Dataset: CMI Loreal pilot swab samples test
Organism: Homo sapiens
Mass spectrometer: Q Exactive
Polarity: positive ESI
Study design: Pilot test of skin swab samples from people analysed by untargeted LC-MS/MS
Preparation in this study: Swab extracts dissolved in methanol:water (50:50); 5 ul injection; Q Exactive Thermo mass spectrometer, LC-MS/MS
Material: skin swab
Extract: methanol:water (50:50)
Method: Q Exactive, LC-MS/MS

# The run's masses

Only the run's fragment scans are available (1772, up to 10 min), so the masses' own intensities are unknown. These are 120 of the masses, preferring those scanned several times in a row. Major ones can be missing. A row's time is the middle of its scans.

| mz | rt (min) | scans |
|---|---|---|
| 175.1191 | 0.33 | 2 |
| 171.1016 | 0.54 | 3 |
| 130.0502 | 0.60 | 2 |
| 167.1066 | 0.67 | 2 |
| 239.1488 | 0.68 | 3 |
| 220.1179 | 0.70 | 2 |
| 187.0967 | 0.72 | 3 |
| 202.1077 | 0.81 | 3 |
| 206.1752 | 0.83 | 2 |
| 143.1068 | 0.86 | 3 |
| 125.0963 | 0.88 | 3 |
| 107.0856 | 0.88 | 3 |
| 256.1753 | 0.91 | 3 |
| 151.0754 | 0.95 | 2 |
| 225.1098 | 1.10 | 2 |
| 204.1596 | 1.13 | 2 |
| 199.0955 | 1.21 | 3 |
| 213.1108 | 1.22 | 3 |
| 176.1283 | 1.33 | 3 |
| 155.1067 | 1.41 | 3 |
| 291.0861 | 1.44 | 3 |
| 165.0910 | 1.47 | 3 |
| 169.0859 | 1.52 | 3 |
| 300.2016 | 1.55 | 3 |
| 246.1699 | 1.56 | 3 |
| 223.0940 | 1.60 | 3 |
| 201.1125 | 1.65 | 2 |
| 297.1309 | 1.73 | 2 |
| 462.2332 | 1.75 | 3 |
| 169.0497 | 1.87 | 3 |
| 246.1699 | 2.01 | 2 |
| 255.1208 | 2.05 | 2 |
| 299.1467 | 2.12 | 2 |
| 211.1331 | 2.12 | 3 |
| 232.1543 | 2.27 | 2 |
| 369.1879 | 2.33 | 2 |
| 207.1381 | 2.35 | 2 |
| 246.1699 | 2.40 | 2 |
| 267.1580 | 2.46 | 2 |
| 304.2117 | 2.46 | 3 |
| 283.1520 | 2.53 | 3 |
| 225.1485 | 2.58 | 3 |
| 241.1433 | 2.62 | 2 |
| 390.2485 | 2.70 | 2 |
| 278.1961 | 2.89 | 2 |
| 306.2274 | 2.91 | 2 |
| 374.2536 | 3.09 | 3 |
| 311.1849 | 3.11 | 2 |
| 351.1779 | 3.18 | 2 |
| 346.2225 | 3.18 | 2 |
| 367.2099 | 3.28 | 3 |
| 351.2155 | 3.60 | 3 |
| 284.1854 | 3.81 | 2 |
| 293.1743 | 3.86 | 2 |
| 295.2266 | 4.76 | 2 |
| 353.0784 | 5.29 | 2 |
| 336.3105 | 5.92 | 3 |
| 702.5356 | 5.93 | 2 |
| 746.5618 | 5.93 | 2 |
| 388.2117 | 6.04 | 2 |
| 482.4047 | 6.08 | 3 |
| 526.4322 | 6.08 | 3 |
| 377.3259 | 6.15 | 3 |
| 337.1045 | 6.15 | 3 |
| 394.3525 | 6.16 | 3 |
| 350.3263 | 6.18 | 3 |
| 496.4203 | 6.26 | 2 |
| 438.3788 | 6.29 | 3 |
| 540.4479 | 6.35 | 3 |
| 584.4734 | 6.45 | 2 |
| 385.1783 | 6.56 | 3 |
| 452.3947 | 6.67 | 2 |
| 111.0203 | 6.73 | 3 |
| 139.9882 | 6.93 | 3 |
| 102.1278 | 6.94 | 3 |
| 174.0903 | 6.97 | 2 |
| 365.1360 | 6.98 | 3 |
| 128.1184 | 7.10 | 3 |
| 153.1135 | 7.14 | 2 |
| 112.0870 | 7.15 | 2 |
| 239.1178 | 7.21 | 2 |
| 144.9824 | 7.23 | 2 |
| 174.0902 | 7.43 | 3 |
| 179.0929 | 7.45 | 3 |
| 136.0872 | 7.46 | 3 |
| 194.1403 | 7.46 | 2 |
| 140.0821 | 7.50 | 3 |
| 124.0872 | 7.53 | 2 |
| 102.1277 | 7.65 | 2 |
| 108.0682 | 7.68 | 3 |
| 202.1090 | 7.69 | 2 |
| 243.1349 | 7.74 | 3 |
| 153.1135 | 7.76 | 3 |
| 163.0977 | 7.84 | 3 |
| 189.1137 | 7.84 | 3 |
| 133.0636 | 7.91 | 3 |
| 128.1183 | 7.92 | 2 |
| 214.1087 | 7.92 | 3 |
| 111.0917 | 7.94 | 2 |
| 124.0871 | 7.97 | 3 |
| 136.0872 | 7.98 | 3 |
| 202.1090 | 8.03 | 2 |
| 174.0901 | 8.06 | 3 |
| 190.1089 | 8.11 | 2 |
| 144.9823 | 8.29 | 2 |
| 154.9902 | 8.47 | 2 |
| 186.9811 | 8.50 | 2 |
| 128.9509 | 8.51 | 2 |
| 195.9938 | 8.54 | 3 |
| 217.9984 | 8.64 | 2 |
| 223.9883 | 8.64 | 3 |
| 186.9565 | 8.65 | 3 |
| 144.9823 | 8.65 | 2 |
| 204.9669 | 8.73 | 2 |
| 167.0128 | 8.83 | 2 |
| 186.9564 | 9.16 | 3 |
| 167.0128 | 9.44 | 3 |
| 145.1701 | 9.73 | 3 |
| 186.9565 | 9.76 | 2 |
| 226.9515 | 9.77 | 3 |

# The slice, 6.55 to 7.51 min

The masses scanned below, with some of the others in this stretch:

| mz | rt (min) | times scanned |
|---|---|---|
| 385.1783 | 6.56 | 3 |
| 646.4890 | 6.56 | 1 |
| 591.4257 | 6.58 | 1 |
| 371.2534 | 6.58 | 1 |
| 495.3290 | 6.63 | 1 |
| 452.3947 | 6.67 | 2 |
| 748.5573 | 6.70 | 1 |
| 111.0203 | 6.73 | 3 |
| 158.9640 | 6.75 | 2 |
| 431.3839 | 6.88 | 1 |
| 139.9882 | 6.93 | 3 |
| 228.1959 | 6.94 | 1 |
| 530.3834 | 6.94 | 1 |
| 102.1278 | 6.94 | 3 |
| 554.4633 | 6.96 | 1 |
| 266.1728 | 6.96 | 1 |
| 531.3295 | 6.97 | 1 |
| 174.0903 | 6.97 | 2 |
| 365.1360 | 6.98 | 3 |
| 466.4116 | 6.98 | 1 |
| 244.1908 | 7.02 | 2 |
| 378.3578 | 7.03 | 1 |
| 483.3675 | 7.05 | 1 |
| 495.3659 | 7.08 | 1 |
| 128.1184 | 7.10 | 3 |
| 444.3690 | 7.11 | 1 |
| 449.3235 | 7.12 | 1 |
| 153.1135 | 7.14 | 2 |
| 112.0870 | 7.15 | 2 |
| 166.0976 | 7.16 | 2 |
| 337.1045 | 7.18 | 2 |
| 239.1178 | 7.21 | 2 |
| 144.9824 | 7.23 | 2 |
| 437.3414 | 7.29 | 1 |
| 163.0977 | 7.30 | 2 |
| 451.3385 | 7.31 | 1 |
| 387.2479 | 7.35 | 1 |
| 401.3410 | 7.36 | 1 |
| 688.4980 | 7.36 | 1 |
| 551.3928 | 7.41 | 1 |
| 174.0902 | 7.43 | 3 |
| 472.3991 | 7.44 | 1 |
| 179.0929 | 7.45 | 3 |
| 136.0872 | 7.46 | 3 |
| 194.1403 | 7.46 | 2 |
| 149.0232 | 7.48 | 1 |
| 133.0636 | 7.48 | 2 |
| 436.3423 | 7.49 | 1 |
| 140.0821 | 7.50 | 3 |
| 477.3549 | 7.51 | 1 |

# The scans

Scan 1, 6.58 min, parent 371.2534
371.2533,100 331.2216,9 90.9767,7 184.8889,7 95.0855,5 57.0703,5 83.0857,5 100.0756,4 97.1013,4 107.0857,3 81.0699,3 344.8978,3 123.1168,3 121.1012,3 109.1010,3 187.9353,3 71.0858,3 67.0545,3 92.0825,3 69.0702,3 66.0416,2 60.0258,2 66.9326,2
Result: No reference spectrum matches. No confident formula. Small ions: 100.0756 C5H10NO+, 97.1013 C7H13+, 95.0855 C7H11+, 83.0857 C6H11+, 57.0703 C4H9+.

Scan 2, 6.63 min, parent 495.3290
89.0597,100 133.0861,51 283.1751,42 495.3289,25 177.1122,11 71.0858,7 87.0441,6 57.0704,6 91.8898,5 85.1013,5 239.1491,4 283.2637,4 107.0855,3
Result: Fragment formulas: 283.1751 C12H27O7+, 87.0441 C4H7O2+, 71.0858 C5H11+, 57.0704 C4H9+. Tentative composition C26H48NaO7+.

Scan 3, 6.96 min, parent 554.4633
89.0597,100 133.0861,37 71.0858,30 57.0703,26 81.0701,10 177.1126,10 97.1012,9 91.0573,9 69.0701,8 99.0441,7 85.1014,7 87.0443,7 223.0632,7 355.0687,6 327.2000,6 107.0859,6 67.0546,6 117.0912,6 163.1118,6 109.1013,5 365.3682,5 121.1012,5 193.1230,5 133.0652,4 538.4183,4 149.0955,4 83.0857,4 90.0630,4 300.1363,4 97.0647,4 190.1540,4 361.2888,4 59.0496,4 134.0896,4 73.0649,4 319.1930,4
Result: Assigned product ions: 71.0858 C5H11+, 57.0703 C4H9+. Tentatively CCCCCCCCCCCCCCCOCCOCCOCCOCCOCCOCCOCCO or a related isomer (C29H60O8, [M+NH4]+). (p = 0.52).
Candidates for C29H60O8 [M+NH4]+, with the chance of each: CCCCCCCCCCCCCCCOCCOCCOCCOCCOCCOCCOCCO (38%) | none of these (62%)

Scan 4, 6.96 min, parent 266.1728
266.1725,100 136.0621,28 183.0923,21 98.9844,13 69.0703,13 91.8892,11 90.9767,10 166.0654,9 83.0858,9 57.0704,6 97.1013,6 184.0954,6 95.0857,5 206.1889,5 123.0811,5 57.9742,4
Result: Composition C13H25NNaO3+; not identified further. Another ion of the same compound would help confirm this.

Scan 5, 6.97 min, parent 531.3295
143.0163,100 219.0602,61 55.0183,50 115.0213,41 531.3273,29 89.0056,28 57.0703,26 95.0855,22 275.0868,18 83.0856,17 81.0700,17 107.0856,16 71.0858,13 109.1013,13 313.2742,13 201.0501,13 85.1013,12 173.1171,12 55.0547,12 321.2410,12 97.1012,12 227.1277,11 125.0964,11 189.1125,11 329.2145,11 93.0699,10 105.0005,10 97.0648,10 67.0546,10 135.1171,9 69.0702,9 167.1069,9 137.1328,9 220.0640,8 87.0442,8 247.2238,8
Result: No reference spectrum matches. No confident formula. Small ions: 95.0855 C7H11+, 83.0856 C6H11+, 81.0700 C6H9+, 57.0703 C4H9+, 55.0183 C3H3O+.

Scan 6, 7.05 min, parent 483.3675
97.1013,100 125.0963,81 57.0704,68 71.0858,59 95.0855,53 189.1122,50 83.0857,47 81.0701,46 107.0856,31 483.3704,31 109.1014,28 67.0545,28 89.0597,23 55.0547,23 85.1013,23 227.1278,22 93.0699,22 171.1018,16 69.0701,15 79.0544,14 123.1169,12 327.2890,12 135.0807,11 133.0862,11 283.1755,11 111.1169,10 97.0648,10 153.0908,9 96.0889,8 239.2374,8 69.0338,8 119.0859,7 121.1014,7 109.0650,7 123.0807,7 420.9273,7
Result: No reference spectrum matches. Ranked ion formulas (unconfirmed): C28H51O6+, score 0.88. The first would be C28H50O6 as [M+H]+. Assuming C28H51O6+: fragments: 125.0963 C8H13O+, 97.1013 C7H13+.

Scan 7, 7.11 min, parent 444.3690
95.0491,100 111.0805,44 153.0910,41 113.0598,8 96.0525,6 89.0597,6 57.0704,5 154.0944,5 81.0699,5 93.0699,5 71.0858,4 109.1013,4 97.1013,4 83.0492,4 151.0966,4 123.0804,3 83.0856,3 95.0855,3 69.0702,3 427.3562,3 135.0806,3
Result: Fragments: 153.0910 C9H13O2+, 111.0805 C7H11O+, 95.0491 C6H7O+. Tentative composition C25H50NO5+. (p = 0.69)

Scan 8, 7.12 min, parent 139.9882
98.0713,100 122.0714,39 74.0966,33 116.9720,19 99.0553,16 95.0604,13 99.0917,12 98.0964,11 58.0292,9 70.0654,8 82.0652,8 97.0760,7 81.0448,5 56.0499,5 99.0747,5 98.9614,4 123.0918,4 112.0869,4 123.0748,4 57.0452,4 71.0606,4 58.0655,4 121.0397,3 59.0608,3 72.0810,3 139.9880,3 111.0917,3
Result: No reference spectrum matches. No confident formula.

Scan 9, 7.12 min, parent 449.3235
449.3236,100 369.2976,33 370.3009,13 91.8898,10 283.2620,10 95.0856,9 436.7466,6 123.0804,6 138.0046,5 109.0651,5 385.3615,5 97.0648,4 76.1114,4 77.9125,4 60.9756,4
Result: Tentative composition C25H46NaO5+. Another ion of the same compound would help confirm this.

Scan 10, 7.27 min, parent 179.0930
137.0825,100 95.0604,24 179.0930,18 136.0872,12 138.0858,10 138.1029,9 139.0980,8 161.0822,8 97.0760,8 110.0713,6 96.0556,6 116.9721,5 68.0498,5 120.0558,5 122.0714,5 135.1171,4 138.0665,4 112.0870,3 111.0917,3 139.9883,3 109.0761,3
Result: Peaks explained: 137.0825 C6H9N4+, 95.0604 C5H7N2+. Ion C8H11N4O+, likely [M+H]+ of C8H10N4O; structure open. (p = 0.84)

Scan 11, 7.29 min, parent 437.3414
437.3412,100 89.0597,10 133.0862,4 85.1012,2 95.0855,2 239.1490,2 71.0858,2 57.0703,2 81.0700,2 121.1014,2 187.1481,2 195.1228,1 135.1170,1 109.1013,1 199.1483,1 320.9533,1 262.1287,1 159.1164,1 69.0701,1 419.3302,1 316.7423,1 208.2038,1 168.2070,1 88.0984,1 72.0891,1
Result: Tentatively 2-phytyl-1,4-naphthoquinone, CC(=CCC1=CC(=O)c2ccccc2C1=O)CCCC(C)CCCC(C)CCCC(C)C or a related isomer (C30H44O2, [M+H]+). A better scan would help confirm this. (p = 0.54)

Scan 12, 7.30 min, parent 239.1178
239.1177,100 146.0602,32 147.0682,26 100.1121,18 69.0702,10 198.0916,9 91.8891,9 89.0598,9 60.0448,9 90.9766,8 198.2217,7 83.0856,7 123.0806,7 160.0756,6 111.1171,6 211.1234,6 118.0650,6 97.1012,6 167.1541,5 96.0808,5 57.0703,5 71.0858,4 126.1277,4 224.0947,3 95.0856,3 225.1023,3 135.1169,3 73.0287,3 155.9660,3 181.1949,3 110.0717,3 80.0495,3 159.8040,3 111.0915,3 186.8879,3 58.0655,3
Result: Tentative composition C15H15N2O+. The call may need more than this one scan. (p = 0.84)

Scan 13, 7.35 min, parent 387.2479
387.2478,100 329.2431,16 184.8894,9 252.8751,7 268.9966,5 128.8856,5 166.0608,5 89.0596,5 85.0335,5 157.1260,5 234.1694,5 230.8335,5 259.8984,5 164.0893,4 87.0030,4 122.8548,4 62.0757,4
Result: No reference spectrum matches. No confident formula. Small ions: 166.0608 C7H8N3O2+, 89.0596 C4H9O2+. Possible markers: 89.0596 (polyethylene glycol unit).

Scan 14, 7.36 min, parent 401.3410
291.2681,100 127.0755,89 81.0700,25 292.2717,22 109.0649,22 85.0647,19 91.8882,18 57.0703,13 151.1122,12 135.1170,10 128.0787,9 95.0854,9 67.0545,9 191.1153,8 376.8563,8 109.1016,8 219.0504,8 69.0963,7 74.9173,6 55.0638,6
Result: Fragments: 291.2681 C20H35O+, 127.0755 C7H11O2+, 109.0649 C7H9O+, 81.0700 C6H9+. Tentative composition C27H45O2+. (p = 0.64)

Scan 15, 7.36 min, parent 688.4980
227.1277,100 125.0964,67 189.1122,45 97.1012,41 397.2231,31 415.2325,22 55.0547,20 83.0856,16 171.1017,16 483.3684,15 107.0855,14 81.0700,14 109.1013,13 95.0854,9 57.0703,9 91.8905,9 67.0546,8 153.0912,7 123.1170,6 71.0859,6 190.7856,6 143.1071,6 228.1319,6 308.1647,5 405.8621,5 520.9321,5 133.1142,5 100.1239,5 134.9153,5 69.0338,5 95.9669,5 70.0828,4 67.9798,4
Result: Assigned ions: 227.1277 C12H19O4+, 189.1122 C9H17O4+, 125.0964 C8H13O+, 97.1012 C7H13+. Tentative composition C37H70NO10+.

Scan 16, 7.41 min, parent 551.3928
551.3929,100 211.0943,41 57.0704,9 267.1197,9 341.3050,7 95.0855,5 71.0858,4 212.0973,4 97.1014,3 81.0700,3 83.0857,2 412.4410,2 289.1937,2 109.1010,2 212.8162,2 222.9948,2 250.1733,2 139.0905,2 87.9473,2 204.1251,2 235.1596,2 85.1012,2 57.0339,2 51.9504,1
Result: Fragments: 211.0943 C9H16NaO4+, 57.0704 C4H9+. Tentative composition C30H56NaO7+.

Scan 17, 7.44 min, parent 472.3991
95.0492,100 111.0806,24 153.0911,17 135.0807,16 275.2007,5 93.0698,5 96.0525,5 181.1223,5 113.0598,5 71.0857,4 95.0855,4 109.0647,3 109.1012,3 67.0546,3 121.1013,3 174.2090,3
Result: Composition C27H54NO5+; not identified further. A better scan would help confirm this. (p = 0.95)

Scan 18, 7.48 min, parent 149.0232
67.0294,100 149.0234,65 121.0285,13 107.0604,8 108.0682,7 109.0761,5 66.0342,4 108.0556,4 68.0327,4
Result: Composition C8H5O3+; not identified further. Possibly formed in the source. Much of the strong signal is not assigned to this ion.

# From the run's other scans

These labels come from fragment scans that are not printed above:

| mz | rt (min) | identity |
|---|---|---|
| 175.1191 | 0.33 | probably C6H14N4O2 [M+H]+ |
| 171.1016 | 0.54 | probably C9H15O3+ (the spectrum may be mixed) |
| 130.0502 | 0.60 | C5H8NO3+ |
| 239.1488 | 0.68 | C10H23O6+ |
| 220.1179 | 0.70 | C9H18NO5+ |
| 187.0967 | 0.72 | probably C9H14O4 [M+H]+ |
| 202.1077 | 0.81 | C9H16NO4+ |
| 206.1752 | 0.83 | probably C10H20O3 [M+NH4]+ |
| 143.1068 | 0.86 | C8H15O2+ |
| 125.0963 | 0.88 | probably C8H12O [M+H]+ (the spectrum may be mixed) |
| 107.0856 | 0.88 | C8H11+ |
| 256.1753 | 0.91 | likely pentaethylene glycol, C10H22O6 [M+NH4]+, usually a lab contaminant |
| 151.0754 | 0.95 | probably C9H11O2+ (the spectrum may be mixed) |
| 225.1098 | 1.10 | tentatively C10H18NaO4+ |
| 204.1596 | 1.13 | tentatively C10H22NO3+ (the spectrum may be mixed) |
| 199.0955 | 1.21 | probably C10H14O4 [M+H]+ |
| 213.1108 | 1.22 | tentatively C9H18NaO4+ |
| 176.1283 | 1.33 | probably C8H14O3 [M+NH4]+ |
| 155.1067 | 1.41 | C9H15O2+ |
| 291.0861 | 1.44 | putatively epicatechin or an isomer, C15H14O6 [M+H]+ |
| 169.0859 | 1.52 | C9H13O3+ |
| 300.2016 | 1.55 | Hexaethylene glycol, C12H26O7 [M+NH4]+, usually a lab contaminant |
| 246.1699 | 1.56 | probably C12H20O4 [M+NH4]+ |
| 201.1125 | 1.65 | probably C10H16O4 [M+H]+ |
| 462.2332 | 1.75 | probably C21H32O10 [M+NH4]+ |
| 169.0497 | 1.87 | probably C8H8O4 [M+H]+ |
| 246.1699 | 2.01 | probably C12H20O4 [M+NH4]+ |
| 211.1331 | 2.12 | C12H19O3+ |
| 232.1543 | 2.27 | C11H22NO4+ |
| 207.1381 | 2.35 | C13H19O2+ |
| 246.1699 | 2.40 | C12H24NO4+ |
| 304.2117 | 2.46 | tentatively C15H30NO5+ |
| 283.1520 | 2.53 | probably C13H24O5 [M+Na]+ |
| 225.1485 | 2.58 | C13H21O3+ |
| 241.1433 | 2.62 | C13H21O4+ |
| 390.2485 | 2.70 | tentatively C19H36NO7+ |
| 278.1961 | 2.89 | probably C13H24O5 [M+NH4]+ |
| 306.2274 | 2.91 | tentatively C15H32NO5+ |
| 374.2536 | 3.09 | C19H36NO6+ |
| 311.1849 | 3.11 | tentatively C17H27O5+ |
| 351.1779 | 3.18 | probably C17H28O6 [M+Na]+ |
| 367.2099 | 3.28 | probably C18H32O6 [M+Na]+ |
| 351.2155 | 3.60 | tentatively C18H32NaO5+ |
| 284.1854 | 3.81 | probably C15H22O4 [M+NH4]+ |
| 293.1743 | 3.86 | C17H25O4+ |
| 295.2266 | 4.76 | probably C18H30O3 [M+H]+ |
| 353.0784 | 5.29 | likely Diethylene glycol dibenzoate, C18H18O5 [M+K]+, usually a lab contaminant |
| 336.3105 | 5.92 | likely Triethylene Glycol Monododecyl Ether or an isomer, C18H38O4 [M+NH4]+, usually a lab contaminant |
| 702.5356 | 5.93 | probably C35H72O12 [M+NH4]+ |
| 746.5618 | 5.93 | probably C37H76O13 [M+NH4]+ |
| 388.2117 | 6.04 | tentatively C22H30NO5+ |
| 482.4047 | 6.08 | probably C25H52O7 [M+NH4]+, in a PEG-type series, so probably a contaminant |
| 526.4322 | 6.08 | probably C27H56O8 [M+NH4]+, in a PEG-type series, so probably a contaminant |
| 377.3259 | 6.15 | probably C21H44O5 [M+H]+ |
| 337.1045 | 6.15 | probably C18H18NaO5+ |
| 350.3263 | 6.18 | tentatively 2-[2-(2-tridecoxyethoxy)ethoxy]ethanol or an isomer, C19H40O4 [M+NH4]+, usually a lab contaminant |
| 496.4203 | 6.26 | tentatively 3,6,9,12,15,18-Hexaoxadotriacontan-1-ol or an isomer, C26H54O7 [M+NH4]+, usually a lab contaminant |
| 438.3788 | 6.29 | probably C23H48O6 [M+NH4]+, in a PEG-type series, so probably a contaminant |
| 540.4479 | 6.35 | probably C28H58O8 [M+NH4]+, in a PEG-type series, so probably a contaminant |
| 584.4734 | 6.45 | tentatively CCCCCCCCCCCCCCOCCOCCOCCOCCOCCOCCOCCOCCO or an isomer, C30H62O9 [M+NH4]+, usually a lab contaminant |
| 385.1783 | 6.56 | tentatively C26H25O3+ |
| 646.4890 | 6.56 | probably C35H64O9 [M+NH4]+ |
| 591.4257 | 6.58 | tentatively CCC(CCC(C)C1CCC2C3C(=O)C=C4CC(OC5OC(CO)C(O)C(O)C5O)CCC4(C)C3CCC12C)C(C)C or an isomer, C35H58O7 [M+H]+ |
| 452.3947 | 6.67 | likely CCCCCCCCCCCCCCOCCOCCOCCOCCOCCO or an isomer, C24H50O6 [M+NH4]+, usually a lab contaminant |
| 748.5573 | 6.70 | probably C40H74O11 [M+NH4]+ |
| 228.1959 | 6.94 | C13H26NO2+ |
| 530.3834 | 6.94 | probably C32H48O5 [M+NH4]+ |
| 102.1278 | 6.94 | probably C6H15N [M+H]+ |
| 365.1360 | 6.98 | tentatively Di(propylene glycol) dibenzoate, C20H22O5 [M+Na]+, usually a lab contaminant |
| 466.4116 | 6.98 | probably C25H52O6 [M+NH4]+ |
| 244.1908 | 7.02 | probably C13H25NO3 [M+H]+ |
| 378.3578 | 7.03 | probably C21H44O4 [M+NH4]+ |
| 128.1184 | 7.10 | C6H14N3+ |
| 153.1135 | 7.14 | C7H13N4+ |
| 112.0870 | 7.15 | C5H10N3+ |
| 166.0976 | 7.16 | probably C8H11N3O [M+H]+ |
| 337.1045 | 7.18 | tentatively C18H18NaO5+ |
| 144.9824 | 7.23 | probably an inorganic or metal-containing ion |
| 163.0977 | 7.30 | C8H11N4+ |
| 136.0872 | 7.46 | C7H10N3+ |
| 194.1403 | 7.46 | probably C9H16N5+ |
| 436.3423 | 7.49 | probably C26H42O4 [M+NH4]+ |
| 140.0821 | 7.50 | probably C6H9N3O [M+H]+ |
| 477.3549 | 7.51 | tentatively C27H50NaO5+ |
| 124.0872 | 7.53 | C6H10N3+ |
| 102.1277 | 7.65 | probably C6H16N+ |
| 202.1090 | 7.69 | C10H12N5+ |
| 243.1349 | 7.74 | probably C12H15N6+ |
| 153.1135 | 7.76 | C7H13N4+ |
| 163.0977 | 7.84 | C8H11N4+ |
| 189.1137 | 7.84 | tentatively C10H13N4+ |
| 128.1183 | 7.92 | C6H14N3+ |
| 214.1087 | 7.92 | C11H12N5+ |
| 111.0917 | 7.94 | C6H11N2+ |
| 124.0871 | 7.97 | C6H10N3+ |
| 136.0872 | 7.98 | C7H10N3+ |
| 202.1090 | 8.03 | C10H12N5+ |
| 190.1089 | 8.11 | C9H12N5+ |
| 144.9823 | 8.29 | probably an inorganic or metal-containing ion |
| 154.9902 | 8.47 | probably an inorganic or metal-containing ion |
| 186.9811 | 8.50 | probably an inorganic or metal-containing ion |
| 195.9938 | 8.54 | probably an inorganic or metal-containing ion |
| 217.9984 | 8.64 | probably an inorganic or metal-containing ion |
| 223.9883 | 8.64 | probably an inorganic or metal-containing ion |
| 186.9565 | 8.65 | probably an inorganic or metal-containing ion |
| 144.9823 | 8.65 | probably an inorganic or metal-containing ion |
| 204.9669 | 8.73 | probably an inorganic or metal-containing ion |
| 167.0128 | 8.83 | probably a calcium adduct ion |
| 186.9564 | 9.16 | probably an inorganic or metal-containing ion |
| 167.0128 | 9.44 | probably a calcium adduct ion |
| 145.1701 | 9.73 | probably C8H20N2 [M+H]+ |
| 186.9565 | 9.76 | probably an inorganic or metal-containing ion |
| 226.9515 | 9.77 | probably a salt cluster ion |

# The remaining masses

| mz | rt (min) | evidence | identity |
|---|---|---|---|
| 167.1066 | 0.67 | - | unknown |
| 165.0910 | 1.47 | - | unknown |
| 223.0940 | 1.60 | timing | probably [M+Na]+ of the molecule that gives 201.1125 (C10H16O4) |
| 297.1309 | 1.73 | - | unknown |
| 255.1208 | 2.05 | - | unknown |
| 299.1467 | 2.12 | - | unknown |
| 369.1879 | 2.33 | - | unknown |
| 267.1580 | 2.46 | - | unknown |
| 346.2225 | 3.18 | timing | probably [M+NH4]+ of the molecule that gives 351.1779 (C17H28O6) |
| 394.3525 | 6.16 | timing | probably [M+NH4]+ of the molecule that gives 377.3259 (C21H44O5) |
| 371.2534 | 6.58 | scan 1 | unknown |
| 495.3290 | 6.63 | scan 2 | tentatively C26H48NaO7+ |
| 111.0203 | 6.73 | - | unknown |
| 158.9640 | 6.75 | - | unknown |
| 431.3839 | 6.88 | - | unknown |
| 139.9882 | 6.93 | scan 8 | unknown |
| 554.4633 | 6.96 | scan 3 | tentatively CCCCCCCCCCCCCCCOCCOCCOCCOCCOCCOCCOCCO or an isomer, C29H60O8 [M+NH4]+, usually a lab contaminant |
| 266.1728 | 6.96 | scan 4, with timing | probably [M+Na]+ of the molecule that gives 244.1908 (C13H25NO3) |
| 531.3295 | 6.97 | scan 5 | unknown |
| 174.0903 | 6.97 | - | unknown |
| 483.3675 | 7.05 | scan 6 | unknown |
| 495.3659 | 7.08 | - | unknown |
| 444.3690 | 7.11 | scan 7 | tentatively C25H50NO5+ |
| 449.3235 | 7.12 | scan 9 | tentatively C25H46NaO5+ |
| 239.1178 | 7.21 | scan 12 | tentatively C15H15N2O+ |
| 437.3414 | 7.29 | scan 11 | tentatively 2-phytyl-1,4-naphthoquinone or an isomer, C30H44O2 [M+H]+ |
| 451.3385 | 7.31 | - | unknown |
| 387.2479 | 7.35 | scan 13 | unknown |
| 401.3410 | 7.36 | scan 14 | tentatively C27H45O2+ |
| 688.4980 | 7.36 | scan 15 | tentatively C37H70NO10+ |
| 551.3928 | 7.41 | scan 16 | tentatively C30H56NaO7+ |
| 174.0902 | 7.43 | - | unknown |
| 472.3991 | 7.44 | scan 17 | probably C27H54NO5+ |
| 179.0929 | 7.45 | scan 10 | probably C8H10N4O [M+H]+ |
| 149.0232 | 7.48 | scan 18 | probably C8H5O3+ (the spectrum may be mixed) |
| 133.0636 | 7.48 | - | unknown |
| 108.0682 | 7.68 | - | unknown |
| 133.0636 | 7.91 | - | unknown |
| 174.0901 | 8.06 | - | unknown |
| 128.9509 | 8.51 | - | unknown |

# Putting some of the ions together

- At 1.65 min, 2 masses probably come from one molecule, C10H16O4: 201.1125 [M+H]+ and 223.0940 [M+Na]+.
- At 3.18 min, 2 masses probably come from one molecule, C17H28O6: 351.1779 [M+Na]+ and 346.2225 [M+NH4]+.
- At 6.15 min, 2 masses probably come from one molecule, C21H44O5: 377.3259 [M+H]+ and 394.3525 [M+NH4]+.
- At 7.02 min, 2 masses probably come from one molecule, C13H25NO3: 244.1908 [M+H]+ and 266.1728 [M+Na]+.